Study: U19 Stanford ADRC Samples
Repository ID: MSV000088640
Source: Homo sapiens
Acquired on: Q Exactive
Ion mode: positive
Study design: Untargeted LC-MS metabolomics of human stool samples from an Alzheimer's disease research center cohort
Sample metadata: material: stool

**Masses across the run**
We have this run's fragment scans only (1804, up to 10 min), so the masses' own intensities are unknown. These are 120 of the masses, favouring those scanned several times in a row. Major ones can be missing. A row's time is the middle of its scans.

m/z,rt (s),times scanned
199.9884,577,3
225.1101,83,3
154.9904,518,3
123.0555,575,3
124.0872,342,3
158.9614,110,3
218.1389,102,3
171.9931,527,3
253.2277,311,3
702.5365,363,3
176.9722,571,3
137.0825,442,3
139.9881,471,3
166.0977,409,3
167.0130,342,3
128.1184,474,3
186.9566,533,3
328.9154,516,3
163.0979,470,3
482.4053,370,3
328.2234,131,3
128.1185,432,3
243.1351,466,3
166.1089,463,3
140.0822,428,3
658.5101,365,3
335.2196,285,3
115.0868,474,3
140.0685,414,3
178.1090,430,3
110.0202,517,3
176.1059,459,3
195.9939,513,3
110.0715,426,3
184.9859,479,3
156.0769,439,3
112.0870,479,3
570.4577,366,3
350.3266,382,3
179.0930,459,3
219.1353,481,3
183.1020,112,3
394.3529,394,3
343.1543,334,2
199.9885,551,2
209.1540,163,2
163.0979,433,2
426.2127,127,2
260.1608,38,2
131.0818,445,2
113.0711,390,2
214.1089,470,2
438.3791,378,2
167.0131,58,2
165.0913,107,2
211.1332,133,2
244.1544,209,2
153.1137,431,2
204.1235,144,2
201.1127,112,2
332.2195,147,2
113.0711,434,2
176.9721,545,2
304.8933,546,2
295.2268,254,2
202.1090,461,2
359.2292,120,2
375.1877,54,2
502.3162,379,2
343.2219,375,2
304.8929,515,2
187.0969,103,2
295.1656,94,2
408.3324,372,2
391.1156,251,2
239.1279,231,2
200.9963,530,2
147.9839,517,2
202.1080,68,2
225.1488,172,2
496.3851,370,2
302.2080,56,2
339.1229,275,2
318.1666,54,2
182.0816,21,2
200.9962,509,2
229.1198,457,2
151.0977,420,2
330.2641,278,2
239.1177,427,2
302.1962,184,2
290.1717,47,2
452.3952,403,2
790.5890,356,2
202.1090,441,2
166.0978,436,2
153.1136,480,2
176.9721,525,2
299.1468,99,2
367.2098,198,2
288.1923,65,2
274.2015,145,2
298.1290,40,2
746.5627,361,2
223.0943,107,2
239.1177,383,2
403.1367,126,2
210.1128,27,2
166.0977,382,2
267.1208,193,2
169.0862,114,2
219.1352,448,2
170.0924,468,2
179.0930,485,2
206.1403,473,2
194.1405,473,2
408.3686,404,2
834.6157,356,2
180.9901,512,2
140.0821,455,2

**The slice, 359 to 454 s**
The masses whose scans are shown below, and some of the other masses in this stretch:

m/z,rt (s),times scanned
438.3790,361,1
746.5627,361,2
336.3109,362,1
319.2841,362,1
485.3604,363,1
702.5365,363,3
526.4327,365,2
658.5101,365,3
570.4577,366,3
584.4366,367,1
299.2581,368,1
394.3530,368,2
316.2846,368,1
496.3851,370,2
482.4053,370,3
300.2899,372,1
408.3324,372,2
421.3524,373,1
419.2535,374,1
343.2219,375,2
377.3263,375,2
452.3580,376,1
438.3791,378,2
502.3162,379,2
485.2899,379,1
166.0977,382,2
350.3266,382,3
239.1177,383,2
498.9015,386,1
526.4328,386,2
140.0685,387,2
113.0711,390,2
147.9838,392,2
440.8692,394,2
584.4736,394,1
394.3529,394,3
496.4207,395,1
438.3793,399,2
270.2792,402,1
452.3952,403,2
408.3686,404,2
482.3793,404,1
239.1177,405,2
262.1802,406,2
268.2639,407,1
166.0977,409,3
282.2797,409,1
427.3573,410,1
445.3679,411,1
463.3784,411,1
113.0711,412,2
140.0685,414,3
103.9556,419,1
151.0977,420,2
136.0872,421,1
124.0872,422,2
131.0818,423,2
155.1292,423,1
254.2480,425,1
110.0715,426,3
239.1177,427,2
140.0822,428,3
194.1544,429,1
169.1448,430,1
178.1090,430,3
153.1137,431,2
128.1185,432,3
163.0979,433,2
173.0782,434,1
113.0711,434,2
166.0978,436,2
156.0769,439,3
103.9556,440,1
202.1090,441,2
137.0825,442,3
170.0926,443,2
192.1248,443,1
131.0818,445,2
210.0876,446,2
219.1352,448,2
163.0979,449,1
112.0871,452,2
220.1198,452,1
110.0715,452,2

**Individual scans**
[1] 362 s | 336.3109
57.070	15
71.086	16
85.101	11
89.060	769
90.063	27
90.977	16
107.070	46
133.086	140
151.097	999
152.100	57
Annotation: [M+NH4]+ of C18H38O4; probably Triethylene Glycol Monododecyl Ether, CCCCCCCCCCCCOCCOCCOCCO or a near isomer. Likely class: Organooxygen compounds.
Assigned peaks:
m/z 151.097 C6H15O4+ loss of C12H27N
m/z 107.070 C4H11O3+

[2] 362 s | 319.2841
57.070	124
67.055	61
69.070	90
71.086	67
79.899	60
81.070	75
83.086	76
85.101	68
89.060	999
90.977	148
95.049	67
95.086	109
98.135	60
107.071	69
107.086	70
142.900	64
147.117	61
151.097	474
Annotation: Appears at about the same time as scan 1, and together they fit one molecule, C18H38O4, as [M+NH4]+ there and [M+H]+ here. Level 3: C18H38O4 | [M+H]+ | Triethylene Glycol Monododecyl Ether or isomer | C(CCCCCCCCCC)COCCOCCOCCO Chain, branch and double-bond positions are not determined.
Assigned peaks:
m/z 151.097 C6H15O4+ loss of C12H24
m/z 107.071 C4H11O3+
m/z 85.101 C6H13+
m/z 71.086 C5H11+
m/z 57.070 C4H9+

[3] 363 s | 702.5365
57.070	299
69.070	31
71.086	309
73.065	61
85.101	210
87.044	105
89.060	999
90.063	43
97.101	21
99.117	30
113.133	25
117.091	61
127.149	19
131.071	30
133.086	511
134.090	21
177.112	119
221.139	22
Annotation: C35H76NO12+; most likely C35H72O12 as [M+NH4]+. No structure assigned. Likely class: Organooxygen compounds.
Assigned peaks:
m/z 177.112 C8H17O4+
m/z 133.086 C6H13O3+
m/z 117.091 C6H13O2+
m/z 89.060 C4H9O2+
m/z 87.044 C4H7O2+
m/z 85.101 C6H13+
m/z 73.065 C4H9O+
m/z 71.086 C5H11+
m/z 57.070 C4H9+

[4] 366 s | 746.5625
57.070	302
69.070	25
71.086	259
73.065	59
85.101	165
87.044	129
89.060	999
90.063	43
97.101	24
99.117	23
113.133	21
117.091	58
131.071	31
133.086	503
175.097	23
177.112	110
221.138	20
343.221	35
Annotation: C37H80NO13+; most likely C37H76O13 as [M+NH4]+. No structure assigned. Likely class: Organooxygen compounds.
Assigned peaks:
m/z 177.112 C8H17O4+
m/z 133.086 C6H13O3+
m/z 117.091 C6H13O2+
m/z 89.060 C4H9O2+
m/z 87.044 C4H7O2+
m/z 85.101 C6H13+
m/z 73.065 C4H9O+
m/z 71.086 C5H11+
m/z 57.070 C4H9+

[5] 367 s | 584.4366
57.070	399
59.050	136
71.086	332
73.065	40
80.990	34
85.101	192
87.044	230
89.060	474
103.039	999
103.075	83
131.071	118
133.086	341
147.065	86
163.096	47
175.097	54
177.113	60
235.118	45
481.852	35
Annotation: C29H62NO10+; most likely C29H58O10 as [M+NH4]+. No structure assigned. Likely class: Carboxylic acids and derivatives.
Possible structures for C29H58O10 [M+NH4]+ (probability):
50% CCCCCCCCCCCCCOCCOCCOCCOCCOCCOCCOCCOCC(=O)O
50% other
Assigned peaks:
m/z 235.118 C10H19O6+
m/z 177.113 C8H17O4+
m/z 175.097 C8H15O4+
m/z 163.096 C7H15O4+
m/z 147.065 C6H11O4+
m/z 133.086 C6H13O3+
m/z 131.071 C6H11O3+
m/z 103.075 C5H11O2+
m/z 103.039 C4H7O3+
m/z 89.060 C4H9O2+
m/z 87.044 C4H7O2+
m/z 85.101 C6H13+
m/z 71.086 C5H11+
m/z 59.050 C3H7O+
m/z 57.070 C4H9+

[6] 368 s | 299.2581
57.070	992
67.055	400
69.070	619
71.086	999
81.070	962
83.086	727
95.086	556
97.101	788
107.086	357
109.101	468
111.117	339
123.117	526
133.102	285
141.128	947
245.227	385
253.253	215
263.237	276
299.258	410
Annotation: The ion is C18H35O3+. Likely class: Fatty Acyls.
Assigned peaks:
m/z 299.258 C18H35O3+ precursor
m/z 263.237 C18H31O+ loss of 2 H2O
m/z 253.253 C17H33O+ loss of CH2O2
m/z 245.227 C18H29+ loss of 3 H2O
m/z 141.128 C9H17O+ loss of C9H18O2
m/z 133.102 C10H13+
m/z 123.117 C9H15+ loss of C9H20O3
m/z 111.117 C8H15+ loss of C10H20O3
m/z 109.101 C8H13+ loss of C10H22O3
m/z 107.086 C8H11+
m/z 97.101 C7H13+
m/z 95.086 C7H11+
m/z 83.086 C6H11+
m/z 81.070 C6H9+
m/z 71.086 C5H11+
m/z 69.070 C5H9+
m/z 67.055 C5H7+
m/z 57.070 C4H9+

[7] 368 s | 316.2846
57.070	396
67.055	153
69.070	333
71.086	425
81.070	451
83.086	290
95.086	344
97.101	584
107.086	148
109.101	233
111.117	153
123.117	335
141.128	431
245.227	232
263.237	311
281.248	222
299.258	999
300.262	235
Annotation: The ion is C18H38NO3+. Likely class: Fatty Acyls.
Assigned peaks:
m/z 299.258 C18H35O3+ loss of NH3
m/z 281.248 C18H33O2+ loss of H2O + NH3
m/z 263.237 C18H31O+ loss of 2 H2O + NH3
m/z 245.227 C18H29+
m/z 141.128 C9H17O+ loss of C9H21NO2
m/z 123.117 C9H15+
m/z 111.117 C8H15+
m/z 109.101 C8H13+
m/z 107.086 C8H11+
m/z 97.101 C7H13+
m/z 95.086 C7H11+
m/z 83.086 C6H11+
m/z 81.070 C6H9+
m/z 71.086 C5H11+
m/z 69.070 C5H9+
m/z 67.055 C5H7+
m/z 57.070 C4H9+

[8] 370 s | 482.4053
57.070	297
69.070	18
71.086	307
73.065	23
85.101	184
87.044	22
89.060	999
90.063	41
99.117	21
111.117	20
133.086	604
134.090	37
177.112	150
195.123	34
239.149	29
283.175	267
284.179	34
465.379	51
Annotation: C25H56NO7+; most likely C25H52O7 as [M+NH4]+. No structure assigned. Likely class: Organooxygen compounds.
Assigned peaks:
m/z 465.379 C25H53O7+ loss of NH3
m/z 283.175 C12H27O7+ loss of C13H29N
m/z 85.101 C6H13+
m/z 71.086 C5H11+
m/z 57.070 C4H9+

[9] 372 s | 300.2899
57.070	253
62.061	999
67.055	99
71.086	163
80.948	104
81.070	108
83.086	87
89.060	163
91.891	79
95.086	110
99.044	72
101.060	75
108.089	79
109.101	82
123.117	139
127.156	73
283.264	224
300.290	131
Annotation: NAE 16:0, C18H37NO2, [M+H]+; N-acylethanolamine by its class-specific fragments.
Assigned peaks:
m/z 300.290 C18H38NO2+ precursor
m/z 283.264 C18H35O2+ loss of NH3
m/z 123.117 C9H15+
m/z 109.101 C8H13+
m/z 101.060 C5H9O2+ loss of C13H29N
m/z 99.044 C5H7O2+
m/z 95.086 C7H11+
m/z 83.086 C6H11+
m/z 81.070 C6H9+
m/z 71.086 C5H11+
m/z 67.055 C5H7+
m/z 62.061 C2H8NO+
m/z 57.070 C4H9+

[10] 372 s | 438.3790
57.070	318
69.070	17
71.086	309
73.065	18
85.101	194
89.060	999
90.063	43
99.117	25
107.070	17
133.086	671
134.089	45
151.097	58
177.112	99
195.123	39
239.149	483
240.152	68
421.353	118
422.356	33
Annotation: C23H52NO6+; most likely C23H48O6 as [M+NH4]+. No structure assigned. Likely class: Organooxygen compounds.
Assigned peaks:
m/z 421.353 C23H49O6+ loss of NH3
m/z 239.149 C10H23O6+ loss of C13H29N
m/z 151.097 C6H15O4+
m/z 85.101 C6H13+
m/z 71.086 C5H11+
m/z 57.070 C4H9+

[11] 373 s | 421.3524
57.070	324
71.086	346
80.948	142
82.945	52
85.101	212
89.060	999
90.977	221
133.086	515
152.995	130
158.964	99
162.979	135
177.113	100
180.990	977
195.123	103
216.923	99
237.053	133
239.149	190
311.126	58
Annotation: C23H49O6+; most likely C23H48O6 as [M+H]+. No structure assigned. Likely class: Organooxygen compounds.
Possible structures for C23H48O6 [M+H]+ (probability):
48% 2-[2-[2-[2-(2-tridecoxyethoxy)ethoxy]ethoxy]ethoxy]ethanol, CCCCCCCCCCCCCOCCOCCOCCOCCOCCO
52% other
Assigned peaks:
m/z 239.149 C10H23O6+ loss of C13H26
m/z 195.123 C8H19O5+
m/z 85.101 C6H13+
m/z 71.086 C5H11+
m/z 57.070 C4H9+

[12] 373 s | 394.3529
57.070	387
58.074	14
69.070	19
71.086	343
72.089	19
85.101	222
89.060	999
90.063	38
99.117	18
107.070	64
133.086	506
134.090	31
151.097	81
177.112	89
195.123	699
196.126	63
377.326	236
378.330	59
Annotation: C21H48NO5+; most likely C21H44O5 as [M+NH4]+. No structure assigned. Likely class: Organooxygen compounds.
Assigned peaks:
m/z 377.326 C21H45O5+ loss of NH3
m/z 195.123 C8H19O5+ loss of C13H29N
m/z 151.097 C6H15O4+
m/z 107.070 C4H11O3+
m/z 85.101 C6H13+
m/z 71.086 C5H11+
m/z 57.070 C4H9+

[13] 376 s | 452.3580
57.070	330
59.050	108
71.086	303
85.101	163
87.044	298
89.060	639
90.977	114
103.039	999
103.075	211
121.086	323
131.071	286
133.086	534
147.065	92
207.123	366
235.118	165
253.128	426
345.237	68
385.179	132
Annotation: C23H50NO7+; most likely C23H46O7 as [M+NH4]+. No structure assigned. Likely class: Carboxylic acids and derivatives.
Assigned peaks:
m/z 253.128 C10H21O7+ loss of C13H29N
m/z 235.118 C10H19O6+
m/z 207.123 C9H19O5+
m/z 147.065 C6H11O4+
m/z 133.086 C6H13O3+
m/z 131.071 C6H11O3+
m/z 121.086 C5H13O3+
m/z 103.075 C5H11O2+
m/z 103.039 C4H7O3+
m/z 89.060 C4H9O2+
m/z 87.044 C4H7O2+
m/z 85.101 C6H13+
m/z 71.086 C5H11+
m/z 59.050 C3H7O+
m/z 57.070 C4H9+

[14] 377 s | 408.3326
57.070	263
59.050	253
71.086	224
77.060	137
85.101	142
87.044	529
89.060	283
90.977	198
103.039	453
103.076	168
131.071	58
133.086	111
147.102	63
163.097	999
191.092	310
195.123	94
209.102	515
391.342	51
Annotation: C21H46NO6+; most likely C21H42O6 as [M+NH4]+. No structure assigned. Likely class: Carboxylic acids and derivatives.
Assigned peaks:
m/z 209.102 C8H17O6+ loss of C13H29N
m/z 195.123 C8H19O5+
m/z 191.092 C8H15O5+
m/z 163.097 C7H15O4+
m/z 147.102 C7H15O3+
m/z 131.071 C6H11O3+
m/z 103.076 C5H11O2+
m/z 103.039 C4H7O3+
m/z 87.044 C4H7O2+
m/z 85.101 C6H13+
m/z 77.060 C3H9O2+
m/z 71.086 C5H11+
m/z 59.050 C3H7O+
m/z 57.070 C4H9+

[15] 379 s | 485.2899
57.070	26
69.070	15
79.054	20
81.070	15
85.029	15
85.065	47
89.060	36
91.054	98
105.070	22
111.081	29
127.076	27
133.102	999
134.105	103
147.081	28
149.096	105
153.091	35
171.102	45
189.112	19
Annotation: Level 3: C29H40O6 | [M+H]+ | CCCc1ccc(C2OC(C(O)CO)C3OC(c4ccc(CCC)cc4)OC(CCC)C3O2)cc1 or isomer. (Benzenoids > Benzene and substituted derivatives).
Assigned peaks:
m/z 153.091 C9H13O2+
m/z 149.096 C10H13O+
m/z 147.081 C10H11O+
m/z 133.102 C10H13+
m/z 111.081 C7H11O+
m/z 105.070 C8H9+
m/z 91.054 C7H7+

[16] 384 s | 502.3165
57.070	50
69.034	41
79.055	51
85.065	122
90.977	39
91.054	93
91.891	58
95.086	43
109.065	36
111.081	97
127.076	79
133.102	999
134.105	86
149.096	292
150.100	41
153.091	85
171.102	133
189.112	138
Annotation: Comes out with scan 15, and together they fit one molecule, C29H40O6, as [M+H]+ there and [M+NH4]+ here. Likely CCCc1ccc(C2OC(C(O)CO)C3OC(c4ccc(CCC)cc4)OC(CCC)C3O2)cc1 (C29H40O6, [M+NH4]+). Likely class: Benzene and substituted derivatives.
Possible structures for C29H40O6 [M+NH4]+ (probability):
78% CCCc1ccc(C2OC(C(O)CO)C3OC(c4ccc(CCC)cc4)OC(CCC)C3O2)cc1
22% other
Assigned peaks:
m/z 189.112 C9H17O4+
m/z 171.102 C9H15O3+
m/z 153.091 C9H13O2+
m/z 149.096 C10H13O+
m/z 133.102 C10H13+
m/z 127.076 C7H11O2+
m/z 111.081 C7H11O+
m/z 95.086 C7H11+
m/z 91.054 C7H7+ benzyl/tropylium
m/z 85.065 C5H9O+
m/z 79.055 C6H7+
m/z 69.034 C4H5O+
m/z 57.070 C4H9+

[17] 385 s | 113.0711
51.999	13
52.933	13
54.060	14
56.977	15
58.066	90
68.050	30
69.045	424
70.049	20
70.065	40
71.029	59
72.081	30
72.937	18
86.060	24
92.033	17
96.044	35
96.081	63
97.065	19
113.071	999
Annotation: C5H9N2O+; most likely C5H8N2O as [M+H]+. No structure assigned.
Possible structures for C5H8N2O [M+H]+ (probability):
46% morpholine-4-carbonitrile, N#CN1CCOCC1
8% OCCn1ccnc1
3% 2,3,7,7a-tetrahydroimidazo[5,1-b][1,3]oxazole, C1=NCC2OCCN12
43% other
Assigned peaks:
m/z 113.071 C5H9N2O+ precursor
m/z 96.044 C5H6NO+ loss of NH3
m/z 86.060 C4H8NO+ loss of HCN
m/z 70.065 C4H8N+ loss of HNCO
m/z 69.045 C3H5N2+ loss of C2H4O
m/z 68.050 C4H6N+ loss of CH3NO
m/z 58.066 C3H8N+ loss of C2HNO

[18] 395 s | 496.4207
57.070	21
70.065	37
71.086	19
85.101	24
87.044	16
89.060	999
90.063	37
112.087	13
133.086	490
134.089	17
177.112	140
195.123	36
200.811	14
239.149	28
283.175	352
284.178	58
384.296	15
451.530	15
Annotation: C26H58NO7+; most likely C26H54O7 as [M+NH4]+. No structure assigned. Likely class: Organooxygen compounds.
Assigned peaks:
m/z 283.175 C12H27O7+

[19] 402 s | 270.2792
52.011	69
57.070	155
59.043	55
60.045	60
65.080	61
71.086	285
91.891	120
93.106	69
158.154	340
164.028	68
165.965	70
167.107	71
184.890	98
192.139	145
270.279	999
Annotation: The ion is C17H36NO+.
Possible structures for C17H35NO [M+H]+ (probability):
25% Capsi-amide, CC(=O)NCCCCCCCCCCCCC(C)C
9% 7-methyl-N-octyloctanamide, CCCCCCCCNC(=O)CCCCCC(C)C
5% N-octylnonanamide, CCCCCCCCNC(=O)CCCCCCCC
61% other
Assigned peaks:
m/z 270.279 C17H36NO+ precursor
m/z 158.154 C9H20NO+ loss of C8H16
m/z 71.086 C5H11+ loss of C12H25NO
m/z 60.045 C2H6NO+
m/z 57.070 C4H9+

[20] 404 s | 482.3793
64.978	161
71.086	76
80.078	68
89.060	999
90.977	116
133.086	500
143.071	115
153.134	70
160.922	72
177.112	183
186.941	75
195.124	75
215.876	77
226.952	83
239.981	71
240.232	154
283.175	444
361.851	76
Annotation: Small ions: 143.071 C7H11O3+, 133.086 C6H13O3+, 89.060 C4H9O2+, 71.086 C5H11+. Possible markers: 133.086 (polyethylene glycol unit), 89.060 (polyethylene glycol unit).

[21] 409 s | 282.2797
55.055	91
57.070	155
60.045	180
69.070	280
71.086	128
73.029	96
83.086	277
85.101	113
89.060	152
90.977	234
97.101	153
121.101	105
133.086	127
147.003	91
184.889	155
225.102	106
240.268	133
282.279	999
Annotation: The ion is C18H36NO+.
Assigned peaks:
m/z 282.279 C18H36NO+ precursor
m/z 240.268 C16H34N+ loss of C2H2O
m/z 121.101 C9H13+
m/z 97.101 C7H13+ loss of C11H23NO
m/z 85.101 C6H13+ loss of C12H23NO
m/z 83.086 C6H11+ loss of C12H25NO
m/z 71.086 C5H11+
m/z 69.070 C5H9+
m/z 60.045 C2H6NO+
m/z 57.070 C4H9+
m/z 55.055 C4H7+

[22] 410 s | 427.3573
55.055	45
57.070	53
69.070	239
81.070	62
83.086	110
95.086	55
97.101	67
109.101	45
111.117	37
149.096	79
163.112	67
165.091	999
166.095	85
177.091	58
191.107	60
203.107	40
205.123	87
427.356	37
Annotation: The ion is C29H47O2+. Likely class: Prenol lipids.
Assigned peaks:
m/z 427.356 C29H47O2+ precursor
m/z 205.123 C13H17O2+
m/z 191.107 C12H15O2+
m/z 177.091 C11H13O2+
m/z 165.091 C10H13O2+
m/z 163.112 C11H15O+
m/z 149.096 C10H13O+
m/z 109.101 C8H13+
m/z 97.101 C7H13+
m/z 95.086 C7H11+
m/z 83.086 C6H11+
m/z 81.070 C6H9+
m/z 69.070 C5H9+
m/z 57.070 C4H9+
m/z 55.055 C4H7+

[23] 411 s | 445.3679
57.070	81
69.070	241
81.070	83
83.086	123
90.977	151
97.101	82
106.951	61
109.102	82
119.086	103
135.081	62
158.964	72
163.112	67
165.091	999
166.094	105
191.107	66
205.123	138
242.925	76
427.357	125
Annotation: The ion is C29H49O3+. Likely class: Prenol lipids.
Assigned peaks:
m/z 427.357 C29H47O2+ loss of H2O
m/z 205.123 C13H17O2+
m/z 191.107 C12H15O2+
m/z 165.091 C10H13O2+
m/z 163.112 C11H15O+
m/z 135.081 C9H11O+
m/z 119.086 C9H11+
m/z 109.102 C8H13+
m/z 97.101 C7H13+
m/z 83.086 C6H11+
m/z 81.070 C6H9+
m/z 69.070 C5H9+
m/z 57.070 C4H9+

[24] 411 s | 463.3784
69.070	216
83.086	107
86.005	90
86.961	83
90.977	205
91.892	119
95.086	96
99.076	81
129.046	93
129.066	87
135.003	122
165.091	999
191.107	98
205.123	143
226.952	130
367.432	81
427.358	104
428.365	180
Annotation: The ion is C29H51O4+. Another ion of the same compound would help confirm this.
Assigned peaks:
m/z 428.365 C29H48O2+•
m/z 427.358 C29H47O2+ loss of 2 H2O
m/z 205.123 C13H17O2+
m/z 191.107 C12H15O2+
m/z 165.091 C10H13O2+
m/z 95.086 C7H11+
m/z 83.086 C6H11+
m/z 69.070 C5H9+

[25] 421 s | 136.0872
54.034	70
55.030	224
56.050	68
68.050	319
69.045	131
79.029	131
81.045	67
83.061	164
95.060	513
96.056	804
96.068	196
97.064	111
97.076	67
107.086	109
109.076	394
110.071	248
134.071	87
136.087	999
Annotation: The ion is C7H10N3+.
Assigned peaks:
m/z 136.087 C7H10N3+ precursor
m/z 110.071 C5H8N3+ loss of C2H2
m/z 109.076 C6H9N2+ loss of HCN
m/z 97.076 C5H9N2+ loss of C2HN
m/z 96.056 C4H6N3+ loss of C3H4
m/z 95.060 C5H7N2+ loss of C2H3N
m/z 83.061 C4H7N2+ loss of C3H3N
m/z 81.045 C4H5N2+ loss of C3H5N
m/z 79.029 C4H3N2+ loss of C3H7N
m/z 69.045 C3H5N2+ loss of C4H5N
m/z 68.050 C4H6N+ loss of C3H4N2
m/z 56.050 C3H6N+ loss of C4H4N2
m/z 55.030 C2H3N2+ loss of C5H7N
m/z 54.034 C3H4N+ loss of C4H6N2

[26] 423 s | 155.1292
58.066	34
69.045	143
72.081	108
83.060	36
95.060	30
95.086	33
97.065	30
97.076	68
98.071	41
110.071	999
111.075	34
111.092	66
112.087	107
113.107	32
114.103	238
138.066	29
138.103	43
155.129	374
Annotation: The ion is C7H15N4+.
Assigned peaks:
m/z 155.129 C7H15N4+ precursor
m/z 138.103 C7H12N3+ loss of NH3
m/z 114.103 C5H12N3+ loss of C2H3N
m/z 112.087 C5H10N3+ loss of C2H5N
m/z 111.092 C6H11N2+ loss of CH4N2
m/z 110.071 C5H8N3+ loss of C2H7N
m/z 98.071 C4H8N3+ loss of C3H7N
m/z 97.076 C5H9N2+ loss of C2H6N2
m/z 72.081 C4H10N+ loss of C3H5N3
m/z 69.045 C3H5N2+ loss of C4H10N2

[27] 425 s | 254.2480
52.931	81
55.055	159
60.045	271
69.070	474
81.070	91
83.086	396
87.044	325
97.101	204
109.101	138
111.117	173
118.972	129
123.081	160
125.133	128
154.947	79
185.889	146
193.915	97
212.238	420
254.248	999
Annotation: The ion is C16H32NO+.
Possible structures (probability):
13% N-[(Z)-tetradec-9-enyl]acetamide, CCCCC=CCCCCCCCCNC(C)=O as [M+H]+
10% N-(3-hydroxytetradecan-2-yl)acetamide, CCCCCCCCCCCC(O)C(C)NC(C)=O as [M+H-H2O]+
77% other
Assigned peaks:
m/z 254.248 C16H32NO+ precursor
m/z 212.238 C14H30N+ loss of C2H2O
m/z 125.133 C9H17+ loss of C7H15NO
m/z 123.081 C8H11O+
m/z 111.117 C8H15+ loss of C8H17NO
m/z 109.101 C8H13+ loss of C8H19NO
m/z 97.101 C7H13+ loss of C9H19NO
m/z 83.086 C6H11+ loss of C10H21NO
m/z 81.070 C6H9+ loss of C10H23NO
m/z 69.070 C5H9+ loss of C11H23NO
m/z 60.045 C2H6NO+ loss of C14H26
m/z 55.055 C4H7+ loss of C12H25NO

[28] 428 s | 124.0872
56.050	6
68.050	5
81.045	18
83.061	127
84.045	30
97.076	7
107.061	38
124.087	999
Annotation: The ion is C6H10N3+.
Assigned peaks:
m/z 124.087 C6H10N3+ precursor
m/z 107.061 C6H7N2+ loss of NH3
m/z 97.076 C5H9N2+ loss of HCN
m/z 83.061 C4H7N2+ loss of C2H3N
m/z 81.045 C4H5N2+ loss of C2H5N
m/z 68.050 C4H6N+ loss of C2H4N2
m/z 56.050 C3H6N+ loss of C3H4N2

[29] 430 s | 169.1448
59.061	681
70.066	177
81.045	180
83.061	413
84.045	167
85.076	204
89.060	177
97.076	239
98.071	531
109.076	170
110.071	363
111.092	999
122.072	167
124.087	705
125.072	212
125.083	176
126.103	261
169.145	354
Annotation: The ion is C8H17N4+.
Assigned peaks:
m/z 169.145 C8H17N4+ precursor
m/z 126.103 C6H12N3+ loss of C2H5N
m/z 125.083 C5H9N4+ loss of C3H8
m/z 124.087 C6H10N3+ loss of C2H7N
m/z 111.092 C6H11N2+ loss of C2H6N2
m/z 110.071 C5H8N3+ loss of C3H9N
m/z 109.076 C6H9N2+ loss of C2H8N2
m/z 98.071 C4H8N3+ loss of C4H9N
m/z 97.076 C5H9N2+ loss of C3H8N2
m/z 85.076 C4H9N2+ loss of C4H8N2
m/z 83.061 C4H7N2+ loss of C4H10N2
m/z 81.045 C4H5N2+ loss of C4H12N2
m/z 70.066 C4H8N+ loss of C4H9N3
m/z 59.061 C2H7N2+ loss of C6H10N2

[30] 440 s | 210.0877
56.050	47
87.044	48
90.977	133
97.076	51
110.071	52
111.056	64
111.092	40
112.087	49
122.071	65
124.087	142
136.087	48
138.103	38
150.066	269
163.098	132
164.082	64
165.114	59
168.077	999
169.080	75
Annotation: The ion is C9H12N3O3+.
Assigned peaks:
m/z 168.077 C7H10N3O2+ loss of C2H2O
m/z 164.082 C8H10N3O+ loss of CH2O2
m/z 150.066 C7H8N3O+ loss of C2H4O2
m/z 136.087 C7H10N3+ loss of C2H2O3
m/z 124.087 C6H10N3+ loss of C3H2O3
m/z 122.071 C6H8N3+ loss of C3H4O3
m/z 112.087 C5H10N3+ loss of C4H2O3
m/z 111.056 C5H7N2O+ loss of C4H5NO2
m/z 110.071 C5H8N3+ loss of C4H4O3
m/z 97.076 C5H9N2+ loss of C4H3NO3
m/z 87.044 C4H7O2+ loss of C5H5N3O
m/z 56.050 C3H6N+ loss of C6H6N2O3

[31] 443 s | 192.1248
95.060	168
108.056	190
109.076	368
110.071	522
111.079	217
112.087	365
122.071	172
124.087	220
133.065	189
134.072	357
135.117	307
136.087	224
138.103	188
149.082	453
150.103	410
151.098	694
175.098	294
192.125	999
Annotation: The ion is C9H14N5+.
Assigned peaks:
m/z 192.125 C9H14N5+ precursor
m/z 175.098 C9H11N4+ loss of NH3
m/z 151.098 C7H11N4+ loss of C2H3N
m/z 150.103 C8H12N3+ loss of CH2N2
m/z 149.082 C7H9N4+ loss of C2H5N
m/z 138.103 C7H12N3+ loss of C2H2N2
m/z 136.087 C7H10N3+ loss of C2H4N2
m/z 134.072 C7H8N3+ loss of C2H6N2
m/z 124.087 C6H10N3+ loss of C3H4N2
m/z 122.071 C6H8N3+ loss of C3H6N2
m/z 112.087 C5H10N3+ loss of C4H4N2
m/z 110.071 C5H8N3+ loss of C4H6N2
m/z 109.076 C6H9N2+ loss of C3H5N3
m/z 108.056 C5H6N3+ loss of C4H8N2
m/z 95.060 C5H7N2+ loss of C4H7N3

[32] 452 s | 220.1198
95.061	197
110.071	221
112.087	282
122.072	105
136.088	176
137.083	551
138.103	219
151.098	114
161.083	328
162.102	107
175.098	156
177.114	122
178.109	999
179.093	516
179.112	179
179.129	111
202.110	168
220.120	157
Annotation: Tentative composition C10H14N5O+.
Assigned peaks:
m/z 220.120 C10H14N5O+ precursor
m/z 202.110 C10H12N5+ loss of H2O
m/z 179.093 C8H11N4O+ loss of C2H3N
m/z 178.109 C8H12N5+ loss of C2H2O
m/z 175.098 C9H11N4+ loss of CH3NO
m/z 162.102 C9H12N3+ loss of CH2N2O
m/z 161.083 C8H9N4+ loss of C2H5NO
m/z 151.098 C7H11N4+ loss of C3H3NO
m/z 138.103 C7H12N3+ loss of C3H2N2O
m/z 137.083 C6H9N4+ loss of C4H5NO
m/z 136.088 C7H10N3+ loss of C3H4N2O
m/z 122.072 C6H8N3+ loss of C4H6N2O
m/z 112.087 C5H10N3+ loss of C5H4N2O
m/z 110.071 C5H8N3+ loss of C5H6N2O
m/z 95.061 C5H7N2+ loss of C5H7N3O

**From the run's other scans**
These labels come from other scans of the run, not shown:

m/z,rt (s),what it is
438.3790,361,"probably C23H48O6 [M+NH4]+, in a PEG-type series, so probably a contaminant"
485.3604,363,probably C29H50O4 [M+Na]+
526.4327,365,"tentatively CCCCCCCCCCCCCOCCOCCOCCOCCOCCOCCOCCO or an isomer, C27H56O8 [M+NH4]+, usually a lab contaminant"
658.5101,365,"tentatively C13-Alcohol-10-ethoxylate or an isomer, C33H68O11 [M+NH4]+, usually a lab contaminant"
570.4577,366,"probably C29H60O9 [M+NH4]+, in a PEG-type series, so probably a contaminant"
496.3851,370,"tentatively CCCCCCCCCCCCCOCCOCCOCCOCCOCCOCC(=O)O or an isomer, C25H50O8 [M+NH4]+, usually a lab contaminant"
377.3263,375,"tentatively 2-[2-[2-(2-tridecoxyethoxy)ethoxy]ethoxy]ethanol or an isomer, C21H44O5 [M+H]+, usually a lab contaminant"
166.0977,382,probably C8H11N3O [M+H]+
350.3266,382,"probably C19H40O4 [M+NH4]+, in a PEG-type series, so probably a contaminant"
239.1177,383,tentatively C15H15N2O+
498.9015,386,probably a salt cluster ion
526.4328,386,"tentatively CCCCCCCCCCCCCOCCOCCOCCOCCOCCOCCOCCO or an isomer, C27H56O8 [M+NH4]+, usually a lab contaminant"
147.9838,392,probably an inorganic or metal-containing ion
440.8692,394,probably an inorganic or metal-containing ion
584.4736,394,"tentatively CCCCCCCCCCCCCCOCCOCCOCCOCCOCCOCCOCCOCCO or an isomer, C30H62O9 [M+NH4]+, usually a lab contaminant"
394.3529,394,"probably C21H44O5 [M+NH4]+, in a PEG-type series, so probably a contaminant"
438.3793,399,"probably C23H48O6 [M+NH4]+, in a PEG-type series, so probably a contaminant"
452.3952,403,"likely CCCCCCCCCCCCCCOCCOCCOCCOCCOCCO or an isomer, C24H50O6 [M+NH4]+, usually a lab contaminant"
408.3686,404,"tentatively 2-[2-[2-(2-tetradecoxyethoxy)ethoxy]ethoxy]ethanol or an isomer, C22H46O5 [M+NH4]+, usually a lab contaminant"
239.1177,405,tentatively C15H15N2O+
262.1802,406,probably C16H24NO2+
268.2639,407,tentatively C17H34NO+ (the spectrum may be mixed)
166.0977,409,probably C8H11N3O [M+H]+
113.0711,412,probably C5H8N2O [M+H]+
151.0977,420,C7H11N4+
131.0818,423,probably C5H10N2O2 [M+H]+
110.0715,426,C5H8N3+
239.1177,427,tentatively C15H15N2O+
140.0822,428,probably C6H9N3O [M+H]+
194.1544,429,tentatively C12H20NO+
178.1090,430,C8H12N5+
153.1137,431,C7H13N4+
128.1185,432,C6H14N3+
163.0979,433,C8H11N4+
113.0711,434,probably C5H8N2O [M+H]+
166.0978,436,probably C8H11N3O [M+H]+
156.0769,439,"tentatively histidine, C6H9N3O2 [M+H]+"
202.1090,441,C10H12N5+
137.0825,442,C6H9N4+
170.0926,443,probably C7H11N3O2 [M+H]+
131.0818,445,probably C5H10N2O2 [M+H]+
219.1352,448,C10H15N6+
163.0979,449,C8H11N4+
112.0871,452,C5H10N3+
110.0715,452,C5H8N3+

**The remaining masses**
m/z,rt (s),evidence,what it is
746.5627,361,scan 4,probably C37H76O13 [M+NH4]+
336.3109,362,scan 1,"likely Triethylene Glycol Monododecyl Ether or an isomer, C18H38O4 [M+NH4]+, usually a lab contaminant"
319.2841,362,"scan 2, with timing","probably [M+H]+ of the molecule that gives 336.3109 (likely Triethylene Glycol Monododecyl Ether or an isomer), usually a lab contaminant"
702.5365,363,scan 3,probably C35H72O12 [M+NH4]+
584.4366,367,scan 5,"probably C29H58O10 [M+NH4]+, in a PEG-type series, so probably a contaminant"
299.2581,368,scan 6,C18H35O3+
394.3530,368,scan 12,"probably C21H44O5 [M+NH4]+, in a PEG-type series, so probably a contaminant"
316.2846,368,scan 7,C18H38NO3+
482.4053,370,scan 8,"probably C25H52O7 [M+NH4]+, in a PEG-type series, so probably a contaminant"
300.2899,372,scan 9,"NAE 16:0, C18H37NO2 [M+H]+"
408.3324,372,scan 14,"probably C21H42O6 [M+NH4]+, in a PEG-type series, so probably a contaminant"
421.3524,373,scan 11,probably C23H48O6 [M+H]+
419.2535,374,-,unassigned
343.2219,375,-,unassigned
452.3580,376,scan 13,"probably C23H46O7 [M+NH4]+, in a PEG-type series, so probably a contaminant"
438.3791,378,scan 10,"probably C23H48O6 [M+NH4]+, in a PEG-type series, so probably a contaminant"
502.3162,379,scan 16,"likely CCCc1ccc(C2OC(C(O)CO)C3OC(c4ccc(CCC)cc4)OC(CCC)C3O2)cc1, C29H40O6 [M+NH4]+"
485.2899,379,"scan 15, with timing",probably [M+H]+ of the molecule that gives 502.3162 (C29H40O6)
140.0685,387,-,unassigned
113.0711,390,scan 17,probably C5H8N2O [M+H]+
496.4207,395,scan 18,"probably C26H54O7 [M+NH4]+, in a PEG-type series, so probably a contaminant"
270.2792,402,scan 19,C17H36NO+
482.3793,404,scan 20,unassigned
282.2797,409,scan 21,C18H36NO+
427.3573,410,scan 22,C29H47O2+
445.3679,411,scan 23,C29H49O3+
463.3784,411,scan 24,probably C29H51O4+
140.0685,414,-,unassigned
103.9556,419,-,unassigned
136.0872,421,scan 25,C7H10N3+
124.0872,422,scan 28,C6H10N3+
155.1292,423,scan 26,C7H15N4+
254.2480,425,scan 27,C16H32NO+
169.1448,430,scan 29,C8H17N4+
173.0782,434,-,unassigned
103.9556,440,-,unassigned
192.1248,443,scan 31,C9H14N5+
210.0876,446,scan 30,C9H12N3O3+
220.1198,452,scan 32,tentatively C10H14N5O+

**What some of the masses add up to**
- At 362 s, 2 masses probably come from one molecule, likely Triethylene Glycol Monododecyl Ether or an isomer (C18H38O4), usually a lab contaminant: 336.3109 [M+NH4]+ and 319.2841 [M+H]+.
- At 379 s, 2 masses probably come from one molecule, likely CCCc1ccc(C2OC(C(O)CO)C3OC(c4ccc(CCC)cc4)OC(CCC)C3O2)cc1 (C29H40O6): 502.3162 [M+NH4]+ and 485.2899 [M+H]+.